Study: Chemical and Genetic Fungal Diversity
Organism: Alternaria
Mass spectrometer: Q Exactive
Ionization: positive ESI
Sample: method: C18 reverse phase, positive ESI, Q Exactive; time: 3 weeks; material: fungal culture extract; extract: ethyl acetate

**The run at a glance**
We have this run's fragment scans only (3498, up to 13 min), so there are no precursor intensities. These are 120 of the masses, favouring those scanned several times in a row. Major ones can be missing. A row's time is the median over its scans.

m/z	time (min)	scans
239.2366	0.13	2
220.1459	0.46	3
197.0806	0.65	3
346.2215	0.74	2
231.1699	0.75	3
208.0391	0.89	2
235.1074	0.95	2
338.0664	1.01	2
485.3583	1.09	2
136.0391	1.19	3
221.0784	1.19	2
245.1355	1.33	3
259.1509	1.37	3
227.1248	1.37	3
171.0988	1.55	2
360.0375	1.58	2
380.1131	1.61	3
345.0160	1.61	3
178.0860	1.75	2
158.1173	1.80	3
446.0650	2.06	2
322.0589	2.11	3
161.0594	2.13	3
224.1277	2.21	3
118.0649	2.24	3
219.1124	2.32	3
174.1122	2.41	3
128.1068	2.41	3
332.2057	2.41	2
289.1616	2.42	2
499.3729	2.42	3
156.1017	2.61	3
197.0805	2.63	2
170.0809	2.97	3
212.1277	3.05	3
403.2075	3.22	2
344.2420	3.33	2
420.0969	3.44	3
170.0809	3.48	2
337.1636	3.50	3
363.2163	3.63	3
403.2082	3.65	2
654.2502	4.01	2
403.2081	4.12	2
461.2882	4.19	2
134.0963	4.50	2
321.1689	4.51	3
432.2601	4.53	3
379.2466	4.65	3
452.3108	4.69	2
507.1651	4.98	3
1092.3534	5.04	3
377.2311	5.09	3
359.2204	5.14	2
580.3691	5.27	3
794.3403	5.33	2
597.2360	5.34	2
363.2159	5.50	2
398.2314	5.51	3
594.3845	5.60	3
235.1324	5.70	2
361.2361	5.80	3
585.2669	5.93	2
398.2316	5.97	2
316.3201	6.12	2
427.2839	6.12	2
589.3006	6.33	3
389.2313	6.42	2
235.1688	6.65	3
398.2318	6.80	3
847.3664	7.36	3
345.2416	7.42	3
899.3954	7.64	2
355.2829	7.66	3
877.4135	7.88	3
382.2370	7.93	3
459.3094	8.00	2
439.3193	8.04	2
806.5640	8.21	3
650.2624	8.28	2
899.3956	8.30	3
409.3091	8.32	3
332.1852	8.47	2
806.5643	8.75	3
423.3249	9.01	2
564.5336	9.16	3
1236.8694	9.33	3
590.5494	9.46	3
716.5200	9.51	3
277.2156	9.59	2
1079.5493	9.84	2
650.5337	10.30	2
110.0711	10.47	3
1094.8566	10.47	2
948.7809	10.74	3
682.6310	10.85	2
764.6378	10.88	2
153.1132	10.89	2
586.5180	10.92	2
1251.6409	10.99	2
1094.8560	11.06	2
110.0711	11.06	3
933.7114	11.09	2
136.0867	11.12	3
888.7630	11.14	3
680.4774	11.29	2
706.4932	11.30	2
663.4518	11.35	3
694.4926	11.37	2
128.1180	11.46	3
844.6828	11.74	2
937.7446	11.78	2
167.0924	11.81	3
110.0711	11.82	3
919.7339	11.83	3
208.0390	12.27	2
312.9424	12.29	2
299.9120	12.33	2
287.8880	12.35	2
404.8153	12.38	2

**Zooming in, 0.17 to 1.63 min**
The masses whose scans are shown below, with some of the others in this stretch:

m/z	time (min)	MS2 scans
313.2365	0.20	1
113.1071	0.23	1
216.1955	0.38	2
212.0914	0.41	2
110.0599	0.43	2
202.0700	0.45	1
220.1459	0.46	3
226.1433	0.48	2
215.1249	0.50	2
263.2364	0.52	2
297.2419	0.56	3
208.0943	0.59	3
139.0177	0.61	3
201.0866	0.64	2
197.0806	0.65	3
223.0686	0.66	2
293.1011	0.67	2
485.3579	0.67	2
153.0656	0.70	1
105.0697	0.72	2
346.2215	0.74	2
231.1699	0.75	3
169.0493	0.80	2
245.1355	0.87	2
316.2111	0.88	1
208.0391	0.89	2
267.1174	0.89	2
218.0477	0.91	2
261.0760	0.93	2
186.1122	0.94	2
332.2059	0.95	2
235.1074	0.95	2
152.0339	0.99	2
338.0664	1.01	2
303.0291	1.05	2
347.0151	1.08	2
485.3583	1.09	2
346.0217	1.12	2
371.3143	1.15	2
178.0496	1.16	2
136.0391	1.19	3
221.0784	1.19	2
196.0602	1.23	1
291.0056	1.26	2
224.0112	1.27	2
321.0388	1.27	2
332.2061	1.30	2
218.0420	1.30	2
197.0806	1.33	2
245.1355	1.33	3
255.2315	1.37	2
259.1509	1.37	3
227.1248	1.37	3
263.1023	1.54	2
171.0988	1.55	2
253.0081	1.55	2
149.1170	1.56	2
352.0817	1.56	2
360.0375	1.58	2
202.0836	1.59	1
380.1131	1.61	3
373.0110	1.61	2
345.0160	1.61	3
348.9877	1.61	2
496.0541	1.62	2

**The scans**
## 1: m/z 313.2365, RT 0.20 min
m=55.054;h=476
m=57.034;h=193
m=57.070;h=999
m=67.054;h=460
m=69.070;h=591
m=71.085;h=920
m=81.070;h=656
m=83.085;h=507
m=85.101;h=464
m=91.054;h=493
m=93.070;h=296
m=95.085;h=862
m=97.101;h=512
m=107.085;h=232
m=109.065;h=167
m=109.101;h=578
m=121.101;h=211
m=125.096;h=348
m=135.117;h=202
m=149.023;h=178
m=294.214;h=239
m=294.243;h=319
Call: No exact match. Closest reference: 9,10-Dihydroxystearic acid, CCCCCCCCC(O)C(O)CCCCCCCC(=O)O ([M+H-2H2O]+ 281.2475), shifted by +31.9898 (+O2). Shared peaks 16, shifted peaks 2. Ion formula C18H33O4+. Reads as two more oxygens. The formula is firmer than the structure.
Annotated peaks: 55.054 = C4H7+ | 57.070 = C4H9+ | 67.054 = C5H7+ | 69.070 = C5H9+ | 71.085 = C5H11+ | 81.070 = C6H9+ | 83.085 = C6H11+ | 85.101 = C6H13+ | 91.054 = C7H7+ | 93.070 = C7H9+ | 95.085 = C7H11+ | 97.101 = C7H13+ | 109.101 = C8H13+

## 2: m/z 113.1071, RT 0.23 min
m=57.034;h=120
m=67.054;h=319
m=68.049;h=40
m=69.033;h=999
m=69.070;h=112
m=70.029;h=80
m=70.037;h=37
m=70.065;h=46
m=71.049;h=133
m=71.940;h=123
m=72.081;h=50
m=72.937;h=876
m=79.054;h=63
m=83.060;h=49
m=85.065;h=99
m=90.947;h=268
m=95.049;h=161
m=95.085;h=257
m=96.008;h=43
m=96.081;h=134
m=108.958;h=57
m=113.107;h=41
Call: Ion C6H13N2+, likely [M+H]+ of C6H12N2; structure open.

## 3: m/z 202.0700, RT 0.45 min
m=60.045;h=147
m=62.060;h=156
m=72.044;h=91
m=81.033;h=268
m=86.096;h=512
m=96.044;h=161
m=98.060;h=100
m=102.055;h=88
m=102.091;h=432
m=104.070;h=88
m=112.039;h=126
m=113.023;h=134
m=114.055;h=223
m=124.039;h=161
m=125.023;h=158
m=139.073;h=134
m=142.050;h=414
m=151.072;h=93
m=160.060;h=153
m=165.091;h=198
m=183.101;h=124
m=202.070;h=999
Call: Best ion formula, uncertain: C8H12NO5+. Confidence 0.79.
Annotated peaks: 60.045 = C2H6NO+ | 62.060 = C2H8NO+ | 72.044 = C3H6NO+ | 81.033 = C5H5O+ | 86.096 = C5H12N+ | 96.044 = C5H6NO+ | 98.060 = C5H8NO+ | 102.055 = C4H8NO2+ | 102.091 = C5H12NO+ | 104.070 = C4H10NO2+ | 112.039 = C5H6NO2+ | 113.023 = C5H5O3+ | 114.055 = C5H8NO2+ | 124.039 = C6H6NO2+ | 125.023 = C6H5O3+ | 142.050 = C6H8NO3+ | 160.060 = C6H10NO4+ | 202.070 = C8H12NO5+ (precursor)

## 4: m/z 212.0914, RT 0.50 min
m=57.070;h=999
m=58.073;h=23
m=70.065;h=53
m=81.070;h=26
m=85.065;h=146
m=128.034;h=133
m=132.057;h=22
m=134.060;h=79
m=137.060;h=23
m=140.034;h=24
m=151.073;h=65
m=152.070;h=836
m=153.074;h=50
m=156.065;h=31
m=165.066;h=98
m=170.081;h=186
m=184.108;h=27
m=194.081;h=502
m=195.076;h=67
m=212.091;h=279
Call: The ion is C10H14NO4+. Confidence 0.99.
Annotated peaks: 57.070 = C4H9+ | 70.065 = C4H8N+ | 85.065 = C5H9O+ | 128.034 = C5H6NO3+ | 134.060 = C8H8NO+ | 152.070 = C8H10NO2+ | 170.081 = C8H12NO3+ | 194.081 = C10H12NO3+ | 212.091 = C10H14NO4+ (precursor)

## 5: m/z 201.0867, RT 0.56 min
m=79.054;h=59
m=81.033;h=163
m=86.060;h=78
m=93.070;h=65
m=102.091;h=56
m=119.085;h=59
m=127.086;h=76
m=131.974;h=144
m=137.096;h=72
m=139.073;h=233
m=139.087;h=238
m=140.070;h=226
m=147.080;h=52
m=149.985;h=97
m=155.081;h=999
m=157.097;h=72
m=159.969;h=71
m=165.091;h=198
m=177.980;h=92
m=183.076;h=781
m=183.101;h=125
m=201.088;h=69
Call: Ion C8H13N2O4+, likely [M+H]+ of C8H12N2O4; structure open. Confidence 0.76.
Annotated peaks: 79.054 = C6H7+ | 81.033 = C5H5O+ | 86.060 = C4H8NO+ | 93.070 = C7H9+ | 102.091 = C5H12NO+ | 127.086 = C6H11N2O+ | 139.087 = C7H11N2O+ | 140.070 = C7H10NO2+ | 155.081 = C7H11N2O2+ | 157.097 = C7H13N2O2+ | 183.076 = C8H11N2O3+ | 201.088 = C8H13N2O4+ (precursor)

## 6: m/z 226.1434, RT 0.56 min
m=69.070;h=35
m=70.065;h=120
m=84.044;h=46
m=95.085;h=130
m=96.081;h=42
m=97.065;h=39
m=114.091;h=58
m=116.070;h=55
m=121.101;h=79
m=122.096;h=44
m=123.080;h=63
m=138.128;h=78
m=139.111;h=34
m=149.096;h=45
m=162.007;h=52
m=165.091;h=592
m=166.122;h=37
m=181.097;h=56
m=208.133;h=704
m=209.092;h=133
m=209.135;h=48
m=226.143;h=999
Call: Ion C12H20NO3+, likely [M+H]+ of C12H19NO3; structure open. Confidence 0.89.
Annotated peaks: 69.070 = C5H9+ | 70.065 = C4H8N+ | 84.044 = C4H6NO+ | 95.085 = C7H11+ | 96.081 = C6H10N+ | 97.065 = C6H9O+ | 114.091 = C6H12NO+ | 116.070 = C5H10NO2+ | 121.101 = C9H13+ | 122.096 = C8H12N+ | 123.080 = C8H11O+ | 138.128 = C9H16N+ | 139.111 = C9H15O+ | 149.096 = C10H13O+ | 165.091 = C10H13O2+ | 166.122 = C10H16NO+ | 208.133 = C12H18NO2+ | 226.143 = C12H20NO3+ (precursor)

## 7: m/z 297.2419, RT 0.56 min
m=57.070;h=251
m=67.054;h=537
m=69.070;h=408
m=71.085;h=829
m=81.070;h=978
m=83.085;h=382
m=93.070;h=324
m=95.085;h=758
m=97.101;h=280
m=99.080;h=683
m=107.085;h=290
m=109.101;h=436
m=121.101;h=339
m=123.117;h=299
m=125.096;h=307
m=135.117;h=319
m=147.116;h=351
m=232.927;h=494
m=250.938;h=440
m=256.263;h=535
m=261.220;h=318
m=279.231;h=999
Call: The ion is C18H33O3+. Confidence 1.00.
Annotated peaks: 57.070 = C4H9+ | 67.054 = C5H7+ | 69.070 = C5H9+ | 71.085 = C5H11+ | 81.070 = C6H9+ | 83.085 = C6H11+ | 93.070 = C7H9+ | 95.085 = C7H11+ | 97.101 = C7H13+ | 99.080 = C6H11O+ | 107.085 = C8H11+ | 109.101 = C8H13+ | 121.101 = C9H13+ | 123.117 = C9H15+ | 125.096 = C8H13O+ | 135.117 = C10H15+ | 147.116 = C11H15+ | 261.220 = C18H29O+ | 279.231 = C18H31O2+

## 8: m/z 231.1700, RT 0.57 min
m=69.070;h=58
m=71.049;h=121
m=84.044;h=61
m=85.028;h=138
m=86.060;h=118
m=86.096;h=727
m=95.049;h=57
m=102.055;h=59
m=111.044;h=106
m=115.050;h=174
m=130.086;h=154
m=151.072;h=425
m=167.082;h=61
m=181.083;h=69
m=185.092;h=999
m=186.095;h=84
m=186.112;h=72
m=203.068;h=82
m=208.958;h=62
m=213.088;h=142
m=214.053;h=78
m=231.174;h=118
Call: The ion is C11H23N2O3+.

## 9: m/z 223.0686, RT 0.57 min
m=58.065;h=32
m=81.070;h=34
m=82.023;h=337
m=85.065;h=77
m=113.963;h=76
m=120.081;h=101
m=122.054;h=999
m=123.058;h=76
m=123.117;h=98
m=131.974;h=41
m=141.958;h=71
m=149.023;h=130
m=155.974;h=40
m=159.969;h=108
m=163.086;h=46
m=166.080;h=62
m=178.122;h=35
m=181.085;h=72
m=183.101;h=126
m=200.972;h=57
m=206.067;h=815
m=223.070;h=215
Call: Comes out with scan 5, and together they fit one molecule, C8H12N2O4, as [M+H]+ there and [M+Na]+ here. The ion is then C8H12N2NaO4+.

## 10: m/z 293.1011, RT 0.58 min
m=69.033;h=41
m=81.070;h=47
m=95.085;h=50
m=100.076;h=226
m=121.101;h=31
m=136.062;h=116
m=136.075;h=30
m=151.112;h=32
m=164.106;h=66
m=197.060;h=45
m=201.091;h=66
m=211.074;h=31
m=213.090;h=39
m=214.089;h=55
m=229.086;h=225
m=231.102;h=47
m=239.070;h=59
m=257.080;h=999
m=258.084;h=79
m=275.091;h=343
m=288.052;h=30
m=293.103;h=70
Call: Likely Altenuene, COc1cc(O)c2c(c1)C1=CC(O)C(O)CC1(C)OC2=O (C15H16O6, [M+H]+). Confidence 0.89.
Chance of each structure for C15H16O6 [M+H]+: Altenuene, COc1cc(O)c2c(c1)C1=CC(O)C(O)CC1(C)OC2=O: 0.89 | not listed: 0.11
Annotated peaks: 69.033 = C4H5O+ | 81.070 = C6H9+ | 95.085 = C7H11+ | 197.060 = C13H9O2+ | 201.091 = C13H13O2+ | 229.086 = C14H13O3+ | 231.102 = C14H15O3+ | 239.070 = C15H11O3+ | 257.080 = C15H13O4+ | 275.091 = C15H15O5+ | 293.103 = C15H17O6+ (precursor)

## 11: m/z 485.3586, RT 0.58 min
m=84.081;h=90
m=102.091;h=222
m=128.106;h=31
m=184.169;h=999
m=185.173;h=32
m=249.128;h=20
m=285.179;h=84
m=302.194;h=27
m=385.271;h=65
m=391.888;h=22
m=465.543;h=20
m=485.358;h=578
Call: Best ion formula, uncertain: C26H49N2O6+. Confidence 0.50.
Chance of each structure for C26H48N2O6 [M+H]+: CC1(C)CC(O)CC(C)(C)N1CCOC(=O)CCC(=O)OCCN1C(C)(C)CC(O)CC1(C)C (in silico): 0.16 | not listed: 0.84
Annotated peaks: 84.081 = C5H10N+ | 102.091 = C5H12NO+ | 184.169 = C11H22NO+ | 485.358 = C26H49N2O6+ (precursor)

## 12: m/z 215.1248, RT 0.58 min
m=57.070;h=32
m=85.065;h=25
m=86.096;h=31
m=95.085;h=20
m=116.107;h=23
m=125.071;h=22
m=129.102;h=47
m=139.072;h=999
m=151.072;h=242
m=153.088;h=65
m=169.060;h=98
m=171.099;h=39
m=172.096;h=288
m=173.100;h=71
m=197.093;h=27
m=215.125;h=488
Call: Tentatively 2-N,4-N-bis(methoxymethyl)-1,3,5-triazine-2,4,6-triamine, COCNc1nc(N)nc(NCOC)n1 (C7H14N6O2, [M+H]+). Confidence 0.65. Likely class: Triazines.
Chance of each structure for C7H14N6O2 [M+H]+: 2-N,4-N-bis(methoxymethyl)-1,3,5-triazine-2,4,6-triamine, COCNc1nc(N)nc(NCOC)n1: 0.65 | 2-N,2-N-bis(methoxymethyl)-1,3,5-triazine-2,4,6-triamine, COCN(COC)c1nc(N)nc(N)n1: 0.10 | not listed: 0.25

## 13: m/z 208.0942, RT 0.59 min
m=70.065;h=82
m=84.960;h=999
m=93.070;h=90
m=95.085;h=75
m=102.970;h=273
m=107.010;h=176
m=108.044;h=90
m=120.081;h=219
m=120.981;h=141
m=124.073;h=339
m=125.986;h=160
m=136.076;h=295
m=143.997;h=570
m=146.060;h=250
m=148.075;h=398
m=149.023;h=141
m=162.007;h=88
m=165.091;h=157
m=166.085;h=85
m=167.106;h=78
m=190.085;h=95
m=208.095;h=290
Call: The ion is C9H15NNaO3+. Another ion of the same compound would help confirm this.

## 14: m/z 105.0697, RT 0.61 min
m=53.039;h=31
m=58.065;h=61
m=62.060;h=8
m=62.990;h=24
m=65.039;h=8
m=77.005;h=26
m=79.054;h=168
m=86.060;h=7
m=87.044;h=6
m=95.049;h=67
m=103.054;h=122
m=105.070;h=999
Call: The ion is C8H9+.

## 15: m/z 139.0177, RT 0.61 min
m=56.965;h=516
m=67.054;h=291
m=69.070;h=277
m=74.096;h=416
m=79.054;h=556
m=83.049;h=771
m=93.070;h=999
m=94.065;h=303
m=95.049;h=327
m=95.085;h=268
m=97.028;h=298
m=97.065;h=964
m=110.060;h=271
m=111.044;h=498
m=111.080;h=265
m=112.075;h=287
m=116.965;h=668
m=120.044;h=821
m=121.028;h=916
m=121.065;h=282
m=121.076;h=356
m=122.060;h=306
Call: Unassigned.

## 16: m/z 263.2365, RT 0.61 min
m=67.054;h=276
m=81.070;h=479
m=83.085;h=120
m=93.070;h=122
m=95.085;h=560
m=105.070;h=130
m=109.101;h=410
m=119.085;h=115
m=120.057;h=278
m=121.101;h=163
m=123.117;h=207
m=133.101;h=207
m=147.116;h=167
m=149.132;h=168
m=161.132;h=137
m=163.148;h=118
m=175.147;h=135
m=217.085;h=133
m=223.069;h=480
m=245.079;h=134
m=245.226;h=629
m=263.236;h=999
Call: The ion is C18H31O+. Confidence 1.00.
Annotated peaks: 67.054 = C5H7+ | 81.070 = C6H9+ | 83.085 = C6H11+ | 93.070 = C7H9+ | 95.085 = C7H11+ | 105.070 = C8H9+ | 109.101 = C8H13+ | 119.085 = C9H11+ | 121.101 = C9H13+ | 123.117 = C9H15+ | 133.101 = C10H13+ | 147.116 = C11H15+ | 149.132 = C11H17+ | 161.132 = C12H17+ | 163.148 = C12H19+ | 175.147 = C13H19+ | 245.226 = C18H29+ | 263.236 = C18H31O+ (precursor)

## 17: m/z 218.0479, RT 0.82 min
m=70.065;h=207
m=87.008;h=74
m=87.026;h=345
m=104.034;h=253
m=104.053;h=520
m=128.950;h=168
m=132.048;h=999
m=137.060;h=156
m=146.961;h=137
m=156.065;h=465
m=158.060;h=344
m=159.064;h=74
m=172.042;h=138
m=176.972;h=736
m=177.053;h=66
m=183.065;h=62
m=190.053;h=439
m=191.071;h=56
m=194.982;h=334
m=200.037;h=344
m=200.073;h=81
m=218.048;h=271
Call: Best ion formula, uncertain: C8H12NO4S+. Confidence 0.78.
Annotated peaks: 70.065 = C4H8N+ | 87.008 = C3H3O3+ | 87.026 = C4H7S+ | 104.034 = C3H6NO3+ | 104.053 = C4H10NS+ | 132.048 = C5H10NOS+ | 137.060 = C8H9O2+ | 146.961 = C3HNO4S+• | 156.065 = C7H10NO3+ | 172.042 = C7H10NO2S+ | 190.053 = C7H12NO3S+ | 200.037 = C8H10NO3S+ | 218.048 = C8H12NO4S+ (precursor)

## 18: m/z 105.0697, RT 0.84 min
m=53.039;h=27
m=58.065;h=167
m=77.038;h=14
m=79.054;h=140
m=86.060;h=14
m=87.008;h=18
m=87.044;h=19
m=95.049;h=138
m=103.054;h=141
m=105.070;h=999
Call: The ion is C8H9+.

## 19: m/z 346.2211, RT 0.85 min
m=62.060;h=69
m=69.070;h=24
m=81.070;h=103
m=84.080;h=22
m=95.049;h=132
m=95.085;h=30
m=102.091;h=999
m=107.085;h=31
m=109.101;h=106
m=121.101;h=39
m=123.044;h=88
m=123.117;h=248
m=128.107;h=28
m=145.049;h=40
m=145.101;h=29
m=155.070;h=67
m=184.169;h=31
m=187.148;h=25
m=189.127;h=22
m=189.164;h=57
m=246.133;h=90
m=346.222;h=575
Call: Ion C17H32NO6+, likely [M+H]+ of C17H31NO6; structure open. Confidence 0.80.
Annotated peaks: 62.060 = C2H8NO+ | 81.070 = C6H9+ | 95.049 = C6H7O+ | 102.091 = C5H12NO+ | 109.101 = C8H13+ | 123.044 = C7H7O2+ | 123.117 = C9H15+ | 145.049 = C6H9O4+ | 155.070 = C8H11O3+ | 189.164 = C14H21+ | 246.133 = C11H20NO5+ | 346.222 = C17H32NO6+ (precursor)

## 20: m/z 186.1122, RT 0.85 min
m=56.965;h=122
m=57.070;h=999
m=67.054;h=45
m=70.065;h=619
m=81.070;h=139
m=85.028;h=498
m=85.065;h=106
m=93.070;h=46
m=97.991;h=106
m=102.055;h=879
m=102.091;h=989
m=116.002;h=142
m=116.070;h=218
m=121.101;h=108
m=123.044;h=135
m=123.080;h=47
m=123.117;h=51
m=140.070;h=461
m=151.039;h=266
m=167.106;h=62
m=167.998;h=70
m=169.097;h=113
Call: Ion C9H16NO3+, likely [M+H]+ of C9H15NO3; structure open. Confidence 0.87.
Annotated peaks: 57.070 = C4H9+ | 67.054 = C5H7+ | 70.065 = C4H8N+ | 81.070 = C6H9+ | 85.028 = C4H5O2+ | 85.065 = C5H9O+ | 93.070 = C7H9+ | 102.055 = C4H8NO2+ | 102.091 = C5H12NO+ | 116.070 = C5H10NO2+ | 123.044 = C7H7O2+ | 123.080 = C8H11O+ | 140.070 = C7H10NO2+

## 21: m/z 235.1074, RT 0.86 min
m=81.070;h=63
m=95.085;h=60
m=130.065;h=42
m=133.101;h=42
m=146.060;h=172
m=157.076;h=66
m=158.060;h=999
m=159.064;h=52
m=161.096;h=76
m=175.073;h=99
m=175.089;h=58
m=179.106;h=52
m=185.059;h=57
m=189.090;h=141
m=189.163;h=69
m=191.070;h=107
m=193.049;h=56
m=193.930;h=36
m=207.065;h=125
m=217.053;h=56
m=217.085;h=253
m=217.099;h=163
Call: Ion C12H15N2O3+, likely [M+H]+ of C12H14N2O3; structure open. Confidence 0.76.
Chance of each structure for C12H14N2O3 [M+H]+: Bacilsubteramide A, CC(=O)NCCC1(O)C(=O)Nc2ccccc21: 0.44 | not listed: 0.56
Annotated peaks: 81.070 = C6H9+ | 95.085 = C7H11+ | 130.065 = C9H8N+ | 133.101 = C10H13+ | 146.060 = C9H8NO+ | 157.076 = C10H9N2+ | 158.060 = C10H8NO+ | 161.096 = C11H13O+ | 179.106 = C11H15O2+ | 191.070 = C11H11O3+

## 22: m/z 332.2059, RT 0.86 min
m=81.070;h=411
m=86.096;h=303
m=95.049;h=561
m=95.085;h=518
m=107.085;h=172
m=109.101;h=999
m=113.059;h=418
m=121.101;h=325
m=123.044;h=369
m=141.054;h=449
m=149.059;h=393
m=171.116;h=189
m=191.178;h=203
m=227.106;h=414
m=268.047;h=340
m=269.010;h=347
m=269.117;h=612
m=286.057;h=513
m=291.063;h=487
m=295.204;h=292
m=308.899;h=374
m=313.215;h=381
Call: Best ion formula, uncertain: C16H30NO6+. This scan alone may not settle the call. Confidence 0.83.
Annotated peaks: 81.070 = C6H9+ | 95.049 = C6H7O+ | 95.085 = C7H11+ | 107.085 = C8H11+ | 109.101 = C8H13+ | 113.059 = C6H9O2+ | 121.101 = C9H13+ | 123.044 = C7H7O2+ | 141.054 = C7H9O3+ | 149.059 = C9H9O2+ | 171.116 = C13H15+ | 191.178 = C14H23+

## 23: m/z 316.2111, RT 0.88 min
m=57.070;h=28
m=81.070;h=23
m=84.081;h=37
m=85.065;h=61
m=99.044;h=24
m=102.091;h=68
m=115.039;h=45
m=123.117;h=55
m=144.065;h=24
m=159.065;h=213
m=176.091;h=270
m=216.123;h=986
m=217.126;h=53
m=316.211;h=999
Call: Tentatively COC(=O)CCC(=O)OCCN1C(C)(C)CC(O)CC1(C)C (C16H29NO5, [M+H]+). Confidence 0.66.
Chance of each structure for C16H29NO5 [M+H]+: COC(=O)CCC(=O)OCCN1C(C)(C)CC(O)CC1(C)C: 0.66 | C=C(CC(=O)OC)OOCCN1C(C)(C)CC(O)CC1(C)C: 0.06 | COC(=O)CCC(=O)OCCN1C(C)(C)CCC(O)C1(C)C: 0.03 | not listed: 0.25
Annotated peaks: 85.065 = C5H9O+ | 102.091 = C5H12NO+ | 115.039 = C5H7O3+ | 123.117 = C9H15+ | 159.065 = C7H11O4+ | 176.091 = C7H14NO4+ | 216.123 = C10H18NO4+ | 316.211 = C16H30NO5+ (precursor)

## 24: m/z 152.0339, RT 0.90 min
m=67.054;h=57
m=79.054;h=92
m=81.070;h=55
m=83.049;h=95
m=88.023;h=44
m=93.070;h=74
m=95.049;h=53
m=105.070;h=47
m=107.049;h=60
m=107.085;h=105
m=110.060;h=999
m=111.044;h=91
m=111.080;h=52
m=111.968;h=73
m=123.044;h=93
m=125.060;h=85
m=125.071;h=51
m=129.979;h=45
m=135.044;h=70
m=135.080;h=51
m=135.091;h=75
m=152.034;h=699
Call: Not annotated.

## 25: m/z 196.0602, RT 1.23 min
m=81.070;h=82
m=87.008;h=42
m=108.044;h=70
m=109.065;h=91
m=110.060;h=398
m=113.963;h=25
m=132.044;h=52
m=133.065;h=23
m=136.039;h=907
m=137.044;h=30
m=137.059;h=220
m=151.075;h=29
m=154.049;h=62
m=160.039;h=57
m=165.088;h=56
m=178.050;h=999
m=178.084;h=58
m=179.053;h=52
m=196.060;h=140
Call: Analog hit: DIBOA | O=C1C(O)Oc2ccccc2N1O | [M+H]+ | delta +14.0157 | +CH2. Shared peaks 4, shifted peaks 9. That gives C9H9NO4 ([M+H]+). The scaffold is a hypothesis.
Annotated peaks: 108.044 = C6H6NO+ | 109.065 = C7H9O+ | 132.044 = C8H6NO+ | 136.039 = C7H6NO2+ | 137.059 = C8H9O2+ | 154.049 = C7H8NO3+ | 178.050 = C9H8NO3+ | 196.060 = C9H10NO4+ (precursor)

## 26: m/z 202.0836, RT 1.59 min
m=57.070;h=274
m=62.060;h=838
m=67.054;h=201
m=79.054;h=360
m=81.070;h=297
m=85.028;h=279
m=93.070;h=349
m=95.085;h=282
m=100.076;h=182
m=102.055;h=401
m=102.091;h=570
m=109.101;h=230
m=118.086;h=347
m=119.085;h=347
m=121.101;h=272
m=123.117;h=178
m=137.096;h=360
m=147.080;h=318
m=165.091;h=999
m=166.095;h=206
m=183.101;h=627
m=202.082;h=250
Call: The ion is C10H13NNaO2+. Another ion of the same compound would help confirm this. Confidence 0.91.
Annotated peaks: 57.070 = C4H9+ | 62.060 = C2H8NO+ | 67.054 = C5H7+ | 79.054 = C6H7+ | 81.070 = C6H9+ | 85.028 = C4H5O2+ | 93.070 = C7H9+ | 95.085 = C7H11+ | 100.076 = C5H10NO+ | 102.055 = C4H8NO2+ | 109.101 = C8H13+ | 119.085 = C9H11+ | 121.101 = C9H13+ | 137.096 = C9H13O+ | 147.080 = C10H11O+ | 165.091 = C10H13O2+ | 202.082 = C10H13NNaO2+ (precursor)

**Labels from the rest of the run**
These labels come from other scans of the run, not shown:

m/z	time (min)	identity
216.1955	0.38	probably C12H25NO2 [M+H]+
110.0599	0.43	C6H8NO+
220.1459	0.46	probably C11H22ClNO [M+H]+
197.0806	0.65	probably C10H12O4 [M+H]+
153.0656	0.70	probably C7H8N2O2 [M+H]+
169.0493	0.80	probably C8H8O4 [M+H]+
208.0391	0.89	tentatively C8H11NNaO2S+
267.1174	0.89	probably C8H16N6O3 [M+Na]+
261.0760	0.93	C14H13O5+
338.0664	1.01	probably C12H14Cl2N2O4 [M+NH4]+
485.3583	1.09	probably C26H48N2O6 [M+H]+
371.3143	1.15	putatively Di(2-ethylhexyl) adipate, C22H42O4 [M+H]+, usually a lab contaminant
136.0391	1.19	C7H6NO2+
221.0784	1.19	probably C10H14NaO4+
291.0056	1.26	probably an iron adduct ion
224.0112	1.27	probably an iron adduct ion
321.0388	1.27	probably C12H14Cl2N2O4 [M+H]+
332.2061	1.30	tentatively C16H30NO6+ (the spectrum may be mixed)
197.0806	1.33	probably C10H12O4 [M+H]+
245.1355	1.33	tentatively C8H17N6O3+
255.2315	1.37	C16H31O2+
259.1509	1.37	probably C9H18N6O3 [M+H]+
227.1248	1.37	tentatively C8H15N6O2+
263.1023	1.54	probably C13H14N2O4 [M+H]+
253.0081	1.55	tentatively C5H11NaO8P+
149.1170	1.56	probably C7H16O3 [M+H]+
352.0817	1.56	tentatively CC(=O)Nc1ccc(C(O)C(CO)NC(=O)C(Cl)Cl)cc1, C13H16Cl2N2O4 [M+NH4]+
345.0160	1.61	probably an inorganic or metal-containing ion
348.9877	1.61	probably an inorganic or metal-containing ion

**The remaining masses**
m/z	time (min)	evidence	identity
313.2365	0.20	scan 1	C18H33O4+
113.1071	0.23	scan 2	probably C6H12N2 [M+H]+
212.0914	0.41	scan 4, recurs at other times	C10H14NO4+ (perhaps background, or a peak's tail)
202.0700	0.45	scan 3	tentatively C8H12NO5+
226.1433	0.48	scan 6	probably C12H19NO3 [M+H]+
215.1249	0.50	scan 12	tentatively 2-N,4-N-bis(methoxymethyl)-1,3,5-triazine-2,4,6-triamine, C7H14N6O2 [M+H]+, usually a lab contaminant
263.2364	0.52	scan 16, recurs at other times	C18H31O+ (perhaps background, or a peak's tail)
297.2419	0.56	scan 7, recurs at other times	C18H33O3+ (perhaps background, or a peak's tail)
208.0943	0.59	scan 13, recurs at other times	probably C9H15NNaO3+ (perhaps background, or a peak's tail)
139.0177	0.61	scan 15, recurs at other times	unlabelled (perhaps background, or a peak's tail)
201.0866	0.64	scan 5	probably C8H12N2O4 [M+H]+
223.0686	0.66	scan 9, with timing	probably [M+Na]+ of the molecule that gives 201.0866 (C8H12N2O4)
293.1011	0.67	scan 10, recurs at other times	likely Altenuene, C15H16O6 [M+H]+ (perhaps background, or a peak's tail)
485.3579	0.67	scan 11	tentatively C26H49N2O6+
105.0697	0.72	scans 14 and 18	probably C8H9+
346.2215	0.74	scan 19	probably C17H31NO6 [M+H]+
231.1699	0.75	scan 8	probably C11H23N2O3+
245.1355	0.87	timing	probably [M+H]+ of the molecule that gives 267.1174 (C8H16N6O3)
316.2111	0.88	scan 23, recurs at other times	tentatively COC(=O)CCC(=O)OCCN1C(C)(C)CC(O)CC1(C)C, C16H29NO5 [M+H]+, usually a lab contaminant (perhaps background, or a peak's tail)
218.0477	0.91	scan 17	tentatively C8H12NO4S+
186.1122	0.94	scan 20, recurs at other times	probably C9H15NO3 [M+H]+ (perhaps background, or a peak's tail)
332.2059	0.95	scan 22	tentatively C16H30NO6+
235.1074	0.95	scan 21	probably C12H14N2O3 [M+H]+
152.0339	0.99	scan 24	unlabelled
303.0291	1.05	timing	probably [M+H-H2O]+ of the molecule that gives 338.0664 (C12H14Cl2N2O4)
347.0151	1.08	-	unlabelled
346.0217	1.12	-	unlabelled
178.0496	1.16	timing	probably [M+H-H2O]+ of the molecule that gives 196.0602 (C9H9NO4)
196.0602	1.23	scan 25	probably C9H9NO4 [M+H]+
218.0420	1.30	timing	probably [M+Na]+ of the molecule that gives 196.0602 (C9H9NO4)
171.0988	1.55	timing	probably [M+Na]+ of the molecule that gives 149.1170 (C7H16O3)
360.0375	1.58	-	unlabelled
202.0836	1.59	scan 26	probably C10H13NNaO2+
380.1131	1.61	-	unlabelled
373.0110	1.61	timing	probably [M+K]+ of the molecule that gives 352.0817 (tentatively CC(=O)Nc1ccc(C(O)C(CO)NC(=O)C(Cl)Cl)cc1)
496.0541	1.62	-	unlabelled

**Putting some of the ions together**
- At 0.64 min, 2 masses probably come from one molecule, C8H12N2O4: 201.0866 [M+H]+ and 223.0686 [M+Na]+.
- At 0.89 min, 2 masses probably come from one molecule, C8H16N6O3: 267.1174 [M+Na]+ and 245.1355 [M+H]+.
- At 1.01 min, 2 masses probably come from one molecule, C12H14Cl2N2O4: 338.0664 [M+NH4]+ and 303.0291 [M+H-H2O]+.
- At 1.23 min, 3 masses probably come from one molecule, C9H9NO4: 196.0602 [M+H]+, 218.0420 [M+Na]+ and 178.0496 [M+H-H2O]+.
- At 1.56 min, 2 masses probably come from one molecule, C7H16O3: 149.1170 [M+H]+ and 171.0988 [M+Na]+.
- At 1.56 min, 2 masses probably come from one molecule, tentatively CC(=O)Nc1ccc(C(O)C(CO)NC(=O)C(Cl)Cl)cc1 (C13H16Cl2N2O4): 352.0817 [M+NH4]+ and 373.0110 [M+K]+.